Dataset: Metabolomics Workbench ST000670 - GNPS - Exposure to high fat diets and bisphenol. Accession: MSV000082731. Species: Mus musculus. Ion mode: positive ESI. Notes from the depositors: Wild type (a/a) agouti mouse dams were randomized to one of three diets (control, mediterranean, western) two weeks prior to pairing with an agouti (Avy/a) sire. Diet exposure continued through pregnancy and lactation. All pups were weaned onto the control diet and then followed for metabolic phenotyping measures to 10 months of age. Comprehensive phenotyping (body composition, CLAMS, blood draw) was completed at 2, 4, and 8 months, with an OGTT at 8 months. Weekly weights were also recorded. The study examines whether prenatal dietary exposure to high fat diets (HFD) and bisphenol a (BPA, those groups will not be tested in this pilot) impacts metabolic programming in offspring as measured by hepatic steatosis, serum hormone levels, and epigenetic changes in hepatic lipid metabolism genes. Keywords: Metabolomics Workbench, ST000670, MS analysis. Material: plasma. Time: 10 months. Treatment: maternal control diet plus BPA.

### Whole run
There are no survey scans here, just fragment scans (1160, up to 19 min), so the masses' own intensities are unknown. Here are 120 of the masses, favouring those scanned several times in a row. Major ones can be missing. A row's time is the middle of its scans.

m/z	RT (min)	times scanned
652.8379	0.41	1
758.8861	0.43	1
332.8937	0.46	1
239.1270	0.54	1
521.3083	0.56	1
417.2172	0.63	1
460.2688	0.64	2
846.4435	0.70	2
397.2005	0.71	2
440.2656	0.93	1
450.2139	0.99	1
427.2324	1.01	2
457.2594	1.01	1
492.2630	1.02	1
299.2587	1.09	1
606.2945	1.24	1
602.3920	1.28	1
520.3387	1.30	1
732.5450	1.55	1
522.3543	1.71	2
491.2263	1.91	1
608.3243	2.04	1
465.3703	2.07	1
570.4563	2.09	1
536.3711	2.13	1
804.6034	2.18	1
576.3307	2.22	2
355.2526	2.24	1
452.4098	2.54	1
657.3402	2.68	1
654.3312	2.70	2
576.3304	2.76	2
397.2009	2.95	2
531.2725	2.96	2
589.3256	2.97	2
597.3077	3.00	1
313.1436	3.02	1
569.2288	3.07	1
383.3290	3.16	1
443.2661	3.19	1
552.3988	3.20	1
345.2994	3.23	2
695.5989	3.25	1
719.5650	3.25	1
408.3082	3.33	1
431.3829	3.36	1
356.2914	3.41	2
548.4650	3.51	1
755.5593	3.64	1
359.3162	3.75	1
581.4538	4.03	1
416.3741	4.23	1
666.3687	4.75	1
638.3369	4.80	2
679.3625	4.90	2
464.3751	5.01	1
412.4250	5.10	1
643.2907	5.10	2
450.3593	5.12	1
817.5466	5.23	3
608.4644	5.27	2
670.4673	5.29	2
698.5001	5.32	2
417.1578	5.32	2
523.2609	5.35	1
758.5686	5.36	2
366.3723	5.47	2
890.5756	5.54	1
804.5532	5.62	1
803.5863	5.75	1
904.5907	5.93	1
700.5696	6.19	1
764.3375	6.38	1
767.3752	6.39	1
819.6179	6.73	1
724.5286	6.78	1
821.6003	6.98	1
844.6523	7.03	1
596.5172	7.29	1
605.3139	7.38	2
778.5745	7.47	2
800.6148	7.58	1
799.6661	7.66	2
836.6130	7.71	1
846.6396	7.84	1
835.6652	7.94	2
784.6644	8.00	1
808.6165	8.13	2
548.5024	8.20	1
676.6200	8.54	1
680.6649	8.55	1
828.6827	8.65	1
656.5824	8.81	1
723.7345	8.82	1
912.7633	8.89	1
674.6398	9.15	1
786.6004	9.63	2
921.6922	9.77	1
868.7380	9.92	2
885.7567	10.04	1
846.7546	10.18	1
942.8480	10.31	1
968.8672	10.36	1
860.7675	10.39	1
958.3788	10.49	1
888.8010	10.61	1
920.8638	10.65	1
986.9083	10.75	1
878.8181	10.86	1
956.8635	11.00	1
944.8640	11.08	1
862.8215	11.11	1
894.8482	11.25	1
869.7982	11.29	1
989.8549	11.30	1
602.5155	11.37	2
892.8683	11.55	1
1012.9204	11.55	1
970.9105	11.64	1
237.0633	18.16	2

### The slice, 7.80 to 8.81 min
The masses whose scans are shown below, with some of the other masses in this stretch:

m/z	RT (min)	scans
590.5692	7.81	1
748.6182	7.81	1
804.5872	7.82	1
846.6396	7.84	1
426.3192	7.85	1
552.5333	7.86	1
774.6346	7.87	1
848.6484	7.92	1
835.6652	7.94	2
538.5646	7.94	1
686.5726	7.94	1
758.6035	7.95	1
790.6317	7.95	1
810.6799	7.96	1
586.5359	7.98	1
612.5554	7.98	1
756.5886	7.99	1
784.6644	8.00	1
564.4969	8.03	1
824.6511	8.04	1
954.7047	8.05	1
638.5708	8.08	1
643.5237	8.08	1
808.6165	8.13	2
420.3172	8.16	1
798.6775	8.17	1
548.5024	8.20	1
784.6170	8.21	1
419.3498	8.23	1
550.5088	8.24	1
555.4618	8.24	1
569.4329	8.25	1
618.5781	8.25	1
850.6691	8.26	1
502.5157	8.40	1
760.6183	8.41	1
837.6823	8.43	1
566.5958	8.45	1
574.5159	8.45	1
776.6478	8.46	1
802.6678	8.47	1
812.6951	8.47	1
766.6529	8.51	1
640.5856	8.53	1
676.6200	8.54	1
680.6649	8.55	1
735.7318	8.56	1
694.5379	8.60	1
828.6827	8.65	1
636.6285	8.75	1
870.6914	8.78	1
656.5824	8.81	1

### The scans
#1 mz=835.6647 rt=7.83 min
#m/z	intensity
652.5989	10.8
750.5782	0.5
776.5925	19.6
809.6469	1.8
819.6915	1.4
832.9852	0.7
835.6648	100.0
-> Likely the lipid SM 42:2;O2 (C47H93N2O6P, [M+Na]+).
Assigned peaks: 835.6648: C47H93N2NaO6P+ precursor; 776.5925: C44H84NNaO6P+ loss of C3H9N

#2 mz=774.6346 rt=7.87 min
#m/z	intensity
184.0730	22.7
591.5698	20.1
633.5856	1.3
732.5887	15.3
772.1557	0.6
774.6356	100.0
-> [M+H]+ of PC O-36:1, C44H88NO7P (rule-based lipid annotation).
Assigned peaks: 774.6356: C44H89NO7P+ precursor; 732.5887: C41H83NO7P+ loss of C3H6; 633.5856: C41H77O4+; 591.5698: C39H75O3+; 184.0730: C5H15NO4P+

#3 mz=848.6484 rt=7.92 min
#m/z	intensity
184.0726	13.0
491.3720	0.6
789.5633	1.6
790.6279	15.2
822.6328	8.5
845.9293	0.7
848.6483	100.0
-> ether phosphatidylcholine; PC O-42:6; C50H90NO7P; [M+H]+.
Assigned peaks: 848.6483: C50H91NO7P+ precursor; 822.6328: C48H89NO7P+ loss of C2H2; 184.0726: C5H15NO4P+

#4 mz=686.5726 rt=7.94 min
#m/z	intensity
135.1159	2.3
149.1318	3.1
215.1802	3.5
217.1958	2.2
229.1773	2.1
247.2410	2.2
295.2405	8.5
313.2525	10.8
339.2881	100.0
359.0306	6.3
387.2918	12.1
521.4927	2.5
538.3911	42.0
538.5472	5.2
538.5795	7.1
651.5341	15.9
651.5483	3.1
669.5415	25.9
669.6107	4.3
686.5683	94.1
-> Level 3: DG 18:1_22:5 | C43H72O5 | [M+NH4]+.
Assigned peaks: 686.5683: C43H76NO5+ precursor; 669.5415: C43H73O5+ loss of NH3; 651.5341: C43H71O4+ loss of H2O + NH3; 387.2918: C25H39O3+; 339.2881: C21H39O3+; 313.2525: C22H33O+; 295.2405: C22H31+

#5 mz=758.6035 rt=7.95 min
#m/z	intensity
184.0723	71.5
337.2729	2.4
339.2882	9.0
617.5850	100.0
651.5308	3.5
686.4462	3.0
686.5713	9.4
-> The ion is C43H85NO7P+. Class: Glycerophospholipids.
Assigned peaks: 617.5850: C41H77O3+; 339.2882: C21H39O3+; 184.0723: C5H15NO4P+

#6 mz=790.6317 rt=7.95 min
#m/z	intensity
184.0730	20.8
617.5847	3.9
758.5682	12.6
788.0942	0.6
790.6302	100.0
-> The ion is C44H89NO8P+. Class: Glycerophospholipids.
Assigned peaks: 790.6302: C44H89NO8P+ precursor; 617.5847: C41H77O3+; 184.0730: C5H15NO4P+

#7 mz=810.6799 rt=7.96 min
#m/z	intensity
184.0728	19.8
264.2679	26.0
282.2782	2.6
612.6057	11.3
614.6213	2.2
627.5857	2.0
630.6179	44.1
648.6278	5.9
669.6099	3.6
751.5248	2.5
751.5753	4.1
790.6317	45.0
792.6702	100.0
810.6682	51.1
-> A weak lead: HexCer 42:2;O2, C48H91NO8, [M+H]+.
Assigned peaks: 792.6702: C48H90NO7+ loss of H2O; 648.6278: C42H82NO3+; 630.6179: C42H80NO2+; 612.6057: C42H78NO+; 264.2679: C18H34N+

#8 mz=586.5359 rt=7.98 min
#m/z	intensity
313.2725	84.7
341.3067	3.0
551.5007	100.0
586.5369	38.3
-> Ion C35H72NO5+, likely [M+NH4]+ of C35H68O5; structure open. Class: Glycerolipids.
Assigned peaks: 586.5369: C35H72NO5+ precursor; 551.5007: C35H67O4+ loss of H2O + NH3; 313.2725: C19H37O3+

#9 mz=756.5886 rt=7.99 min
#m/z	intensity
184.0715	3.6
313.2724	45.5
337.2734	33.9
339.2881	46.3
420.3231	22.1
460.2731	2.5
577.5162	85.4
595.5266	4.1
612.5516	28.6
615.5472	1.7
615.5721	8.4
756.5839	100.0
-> Ion C43H83NO7P+, likely [M+H]+ of C43H82NO7P; structure open. Class: Glycerophospholipids.
Assigned peaks: 756.5839: C43H83NO7P+ precursor; 615.5721: C41H75O3+; 577.5162: C37H69O4+; 420.3231: C22H47NO4P+; 339.2881: C21H39O3+; 337.2734: C21H37O3+; 313.2724: C19H37O3+; 184.0715: C5H15NO4P+

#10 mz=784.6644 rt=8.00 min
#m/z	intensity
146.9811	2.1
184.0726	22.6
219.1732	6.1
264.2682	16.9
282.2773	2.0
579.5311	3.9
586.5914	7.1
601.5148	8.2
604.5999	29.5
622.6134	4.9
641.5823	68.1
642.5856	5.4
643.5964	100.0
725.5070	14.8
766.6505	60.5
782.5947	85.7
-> Likely the lipid HexCer 40:1;O2 (C46H89NO8, [M+H]+).
Assigned peaks: 766.6505: C46H88NO7+ loss of H2O; 643.5964: C43H79O3+; 641.5823: C43H77O3+; 622.6134: C40H80NO3+; 604.5999: C40H78NO2+; 586.5914: C40H76NO+; 264.2682: C18H34N+; 219.1732: C15H23O+

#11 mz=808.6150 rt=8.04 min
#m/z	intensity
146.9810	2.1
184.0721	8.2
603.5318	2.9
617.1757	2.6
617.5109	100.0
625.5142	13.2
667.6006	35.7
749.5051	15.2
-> Tentative composition C47H87NO7P+. This scan alone may not settle the call.

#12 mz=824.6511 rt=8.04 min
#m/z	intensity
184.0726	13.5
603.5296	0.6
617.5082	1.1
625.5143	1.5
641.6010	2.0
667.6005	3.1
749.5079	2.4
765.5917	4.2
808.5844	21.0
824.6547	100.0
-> Level 3: PC O-40:4 | C48H90NO7P | [M+H]+.
Assigned peaks: 824.6547: C48H91NO7P+ precursor; 667.6005: C45H79O3+; 625.5143: C34H74O7P+; 184.0726: C5H15NO4P+

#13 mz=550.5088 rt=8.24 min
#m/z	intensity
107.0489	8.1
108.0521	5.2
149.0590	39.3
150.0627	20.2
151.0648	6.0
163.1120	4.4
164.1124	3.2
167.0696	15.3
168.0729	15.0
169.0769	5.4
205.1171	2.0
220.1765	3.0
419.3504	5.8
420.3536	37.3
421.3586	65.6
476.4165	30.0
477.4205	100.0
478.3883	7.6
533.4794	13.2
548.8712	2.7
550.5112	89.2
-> Tentative composition C35H66NO3+. The selected precursor is its M+2 isotope peak.

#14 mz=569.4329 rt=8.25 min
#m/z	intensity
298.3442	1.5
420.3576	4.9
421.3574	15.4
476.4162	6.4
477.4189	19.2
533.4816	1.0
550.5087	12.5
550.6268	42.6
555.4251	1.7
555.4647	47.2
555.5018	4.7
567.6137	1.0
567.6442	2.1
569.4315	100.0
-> The ion is C35H62KO3+. Another ion of the same compound would help confirm this. Much of the strong signal is not assigned to this ion.

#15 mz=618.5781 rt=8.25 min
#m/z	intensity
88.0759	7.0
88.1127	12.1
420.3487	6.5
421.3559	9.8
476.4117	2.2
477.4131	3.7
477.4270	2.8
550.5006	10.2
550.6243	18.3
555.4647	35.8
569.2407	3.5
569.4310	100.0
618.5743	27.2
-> Fragments with one fitting formula: 88.1127 C5H14N+, 88.0759 C4H10NO+. No formula scored well. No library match.

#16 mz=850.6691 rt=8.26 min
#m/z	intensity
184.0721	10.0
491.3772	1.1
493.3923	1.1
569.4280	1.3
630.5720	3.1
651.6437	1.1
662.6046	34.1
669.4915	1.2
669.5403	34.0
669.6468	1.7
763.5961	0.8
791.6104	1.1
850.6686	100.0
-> Ion C50H93NO7P+, likely [M+H]+ of C50H92NO7P; structure open. This scan alone may not settle the call.
Assigned peaks: 850.6686: C50H93NO7P+ precursor; 184.0721: C5H15NO4P+

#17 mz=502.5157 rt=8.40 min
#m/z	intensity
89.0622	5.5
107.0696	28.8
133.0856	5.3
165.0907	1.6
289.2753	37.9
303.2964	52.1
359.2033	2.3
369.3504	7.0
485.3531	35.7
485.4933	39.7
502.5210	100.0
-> Tentative composition C31H68NO3+.
Assigned peaks: 502.5210: C31H68NO3+ precursor; 485.4933: C31H65O3+ loss of NH3; 289.2753: C17H37O3+; 107.0696: C4H11O3+
Chance of each structure for C31H64O3 [M+NH4]+: 11% CCCCCCCCCCCCCCCCCCCCCCCCCCCOCCOCCO (in silico); 4% CCCCCCCCCCCCCCOCCOCCOCCCCCCCCCCCCC (in silico); 85% other

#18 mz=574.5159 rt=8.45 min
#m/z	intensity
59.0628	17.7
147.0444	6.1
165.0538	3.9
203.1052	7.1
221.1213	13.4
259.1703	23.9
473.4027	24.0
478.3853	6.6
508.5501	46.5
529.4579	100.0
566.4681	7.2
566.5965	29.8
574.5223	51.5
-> Ion C37H68NO3+, likely [M+NH4]+ of C37H64O3; structure open.
Assigned peaks: 574.5223: C37H68NO3+ precursor; 529.4579: C35H61O3+ loss of C2H7N; 473.4027: C31H53O3+; 259.1703: C17H23O2+; 203.1052: C13H15O2+; 147.0444: C9H7O2+
Chance of each structure for C37H64O3 [M+NH4]+: 20% CCCCCCCCCCCCCCCCCCCCOC(=O)C=Cc1cc(C(C)(C)C)c(O)c(C(C)(C)C)c1 (in silico); 80% other

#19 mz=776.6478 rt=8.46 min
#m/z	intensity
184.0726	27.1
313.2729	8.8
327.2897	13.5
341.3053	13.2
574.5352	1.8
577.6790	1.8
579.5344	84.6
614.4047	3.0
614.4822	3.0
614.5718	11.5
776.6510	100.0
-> A weak lead: PC O-36:0, C44H90NO7P, [M+H]+. This scan alone may not settle the call.
Assigned peaks: 776.6510: C44H91NO7P+ precursor; 579.5344: C37H71O4+; 341.3053: C21H41O3+; 327.2897: C20H39O3+; 313.2729: C19H37O3+; 184.0726: C5H15NO4P+

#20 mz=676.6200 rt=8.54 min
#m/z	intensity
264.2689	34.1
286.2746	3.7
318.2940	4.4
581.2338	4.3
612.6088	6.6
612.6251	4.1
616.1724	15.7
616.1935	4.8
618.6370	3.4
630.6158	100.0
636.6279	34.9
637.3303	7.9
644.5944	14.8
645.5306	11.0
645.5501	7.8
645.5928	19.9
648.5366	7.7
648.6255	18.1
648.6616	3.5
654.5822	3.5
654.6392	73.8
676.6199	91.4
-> Likely inorganic or metal-containing ion.

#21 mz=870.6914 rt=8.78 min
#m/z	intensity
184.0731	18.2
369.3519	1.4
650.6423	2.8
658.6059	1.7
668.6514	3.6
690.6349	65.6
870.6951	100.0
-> Ion C50H97NO8P+, likely [M+H]+ of C50H96NO8P; structure open. Class: Glycerophospholipids.
Assigned peaks: 870.6951: C50H97NO8P+ precursor; 650.6423: C42H84NO3+; 184.0731: C5H15NO4P+

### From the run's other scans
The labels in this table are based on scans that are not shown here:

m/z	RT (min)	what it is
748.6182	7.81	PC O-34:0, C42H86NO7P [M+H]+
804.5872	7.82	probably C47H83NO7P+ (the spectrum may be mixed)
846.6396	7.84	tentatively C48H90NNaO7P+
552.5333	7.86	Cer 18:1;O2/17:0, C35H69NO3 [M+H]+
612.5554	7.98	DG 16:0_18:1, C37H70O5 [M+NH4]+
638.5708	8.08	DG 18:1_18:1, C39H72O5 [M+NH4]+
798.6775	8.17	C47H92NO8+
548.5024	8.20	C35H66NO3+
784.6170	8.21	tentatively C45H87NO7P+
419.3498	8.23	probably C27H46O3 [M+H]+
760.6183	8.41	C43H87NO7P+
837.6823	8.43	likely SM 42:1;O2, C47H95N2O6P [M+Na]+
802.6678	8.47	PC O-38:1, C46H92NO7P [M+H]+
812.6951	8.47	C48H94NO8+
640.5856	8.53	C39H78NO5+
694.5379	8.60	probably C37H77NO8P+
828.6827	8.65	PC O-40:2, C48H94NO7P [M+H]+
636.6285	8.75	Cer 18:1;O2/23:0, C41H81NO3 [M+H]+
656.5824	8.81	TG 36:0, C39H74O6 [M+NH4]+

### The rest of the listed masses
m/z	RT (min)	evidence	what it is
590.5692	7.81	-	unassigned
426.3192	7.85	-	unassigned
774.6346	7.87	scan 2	PC O-36:1, C44H88NO7P [M+H]+
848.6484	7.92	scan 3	PC O-42:6, C50H90NO7P [M+H]+
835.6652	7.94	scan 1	likely SM 42:2;O2, C47H93N2O6P [M+Na]+
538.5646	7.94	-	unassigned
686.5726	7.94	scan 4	DG 18:1_22:5, C43H72O5 [M+NH4]+
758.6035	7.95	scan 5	C43H85NO7P+
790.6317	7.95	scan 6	C44H89NO8P+
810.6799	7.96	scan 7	tentatively HexCer 42:2;O2, C48H91NO8 [M+H]+
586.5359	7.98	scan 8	probably C35H68O5 [M+NH4]+
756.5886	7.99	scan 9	probably C43H82NO7P [M+H]+
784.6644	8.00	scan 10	likely HexCer 40:1;O2, C46H89NO8 [M+H]+
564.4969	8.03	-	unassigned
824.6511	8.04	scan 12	PC O-40:4, C48H90NO7P [M+H]+
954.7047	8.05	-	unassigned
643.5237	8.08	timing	probably [M+Na]+ of the molecule that gives 638.5708 (DG 18:1_18:1)
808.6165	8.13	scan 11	tentatively C47H87NO7P+
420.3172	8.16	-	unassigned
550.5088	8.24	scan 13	perhaps an isotope peak of C35H66NO3+
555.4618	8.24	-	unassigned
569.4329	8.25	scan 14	probably C35H62KO3+ (the spectrum may be mixed)
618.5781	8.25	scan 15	unassigned
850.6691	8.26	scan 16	probably C50H92NO7P [M+H]+
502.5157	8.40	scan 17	tentatively C31H68NO3+
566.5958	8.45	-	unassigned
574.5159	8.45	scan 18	probably C37H64O3 [M+NH4]+
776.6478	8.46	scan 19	tentatively PC O-36:0, C44H90NO7P [M+H]+
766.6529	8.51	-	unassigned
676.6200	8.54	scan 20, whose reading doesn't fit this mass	unassigned
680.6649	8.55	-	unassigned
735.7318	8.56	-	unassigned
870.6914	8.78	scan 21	probably C50H96NO8P [M+H]+

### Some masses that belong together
- At 8.08 min, 2 masses probably come from one molecule, DG 18:1_18:1 (C39H72O5): 638.5708 [M+NH4]+ and 643.5237 [M+Na]+.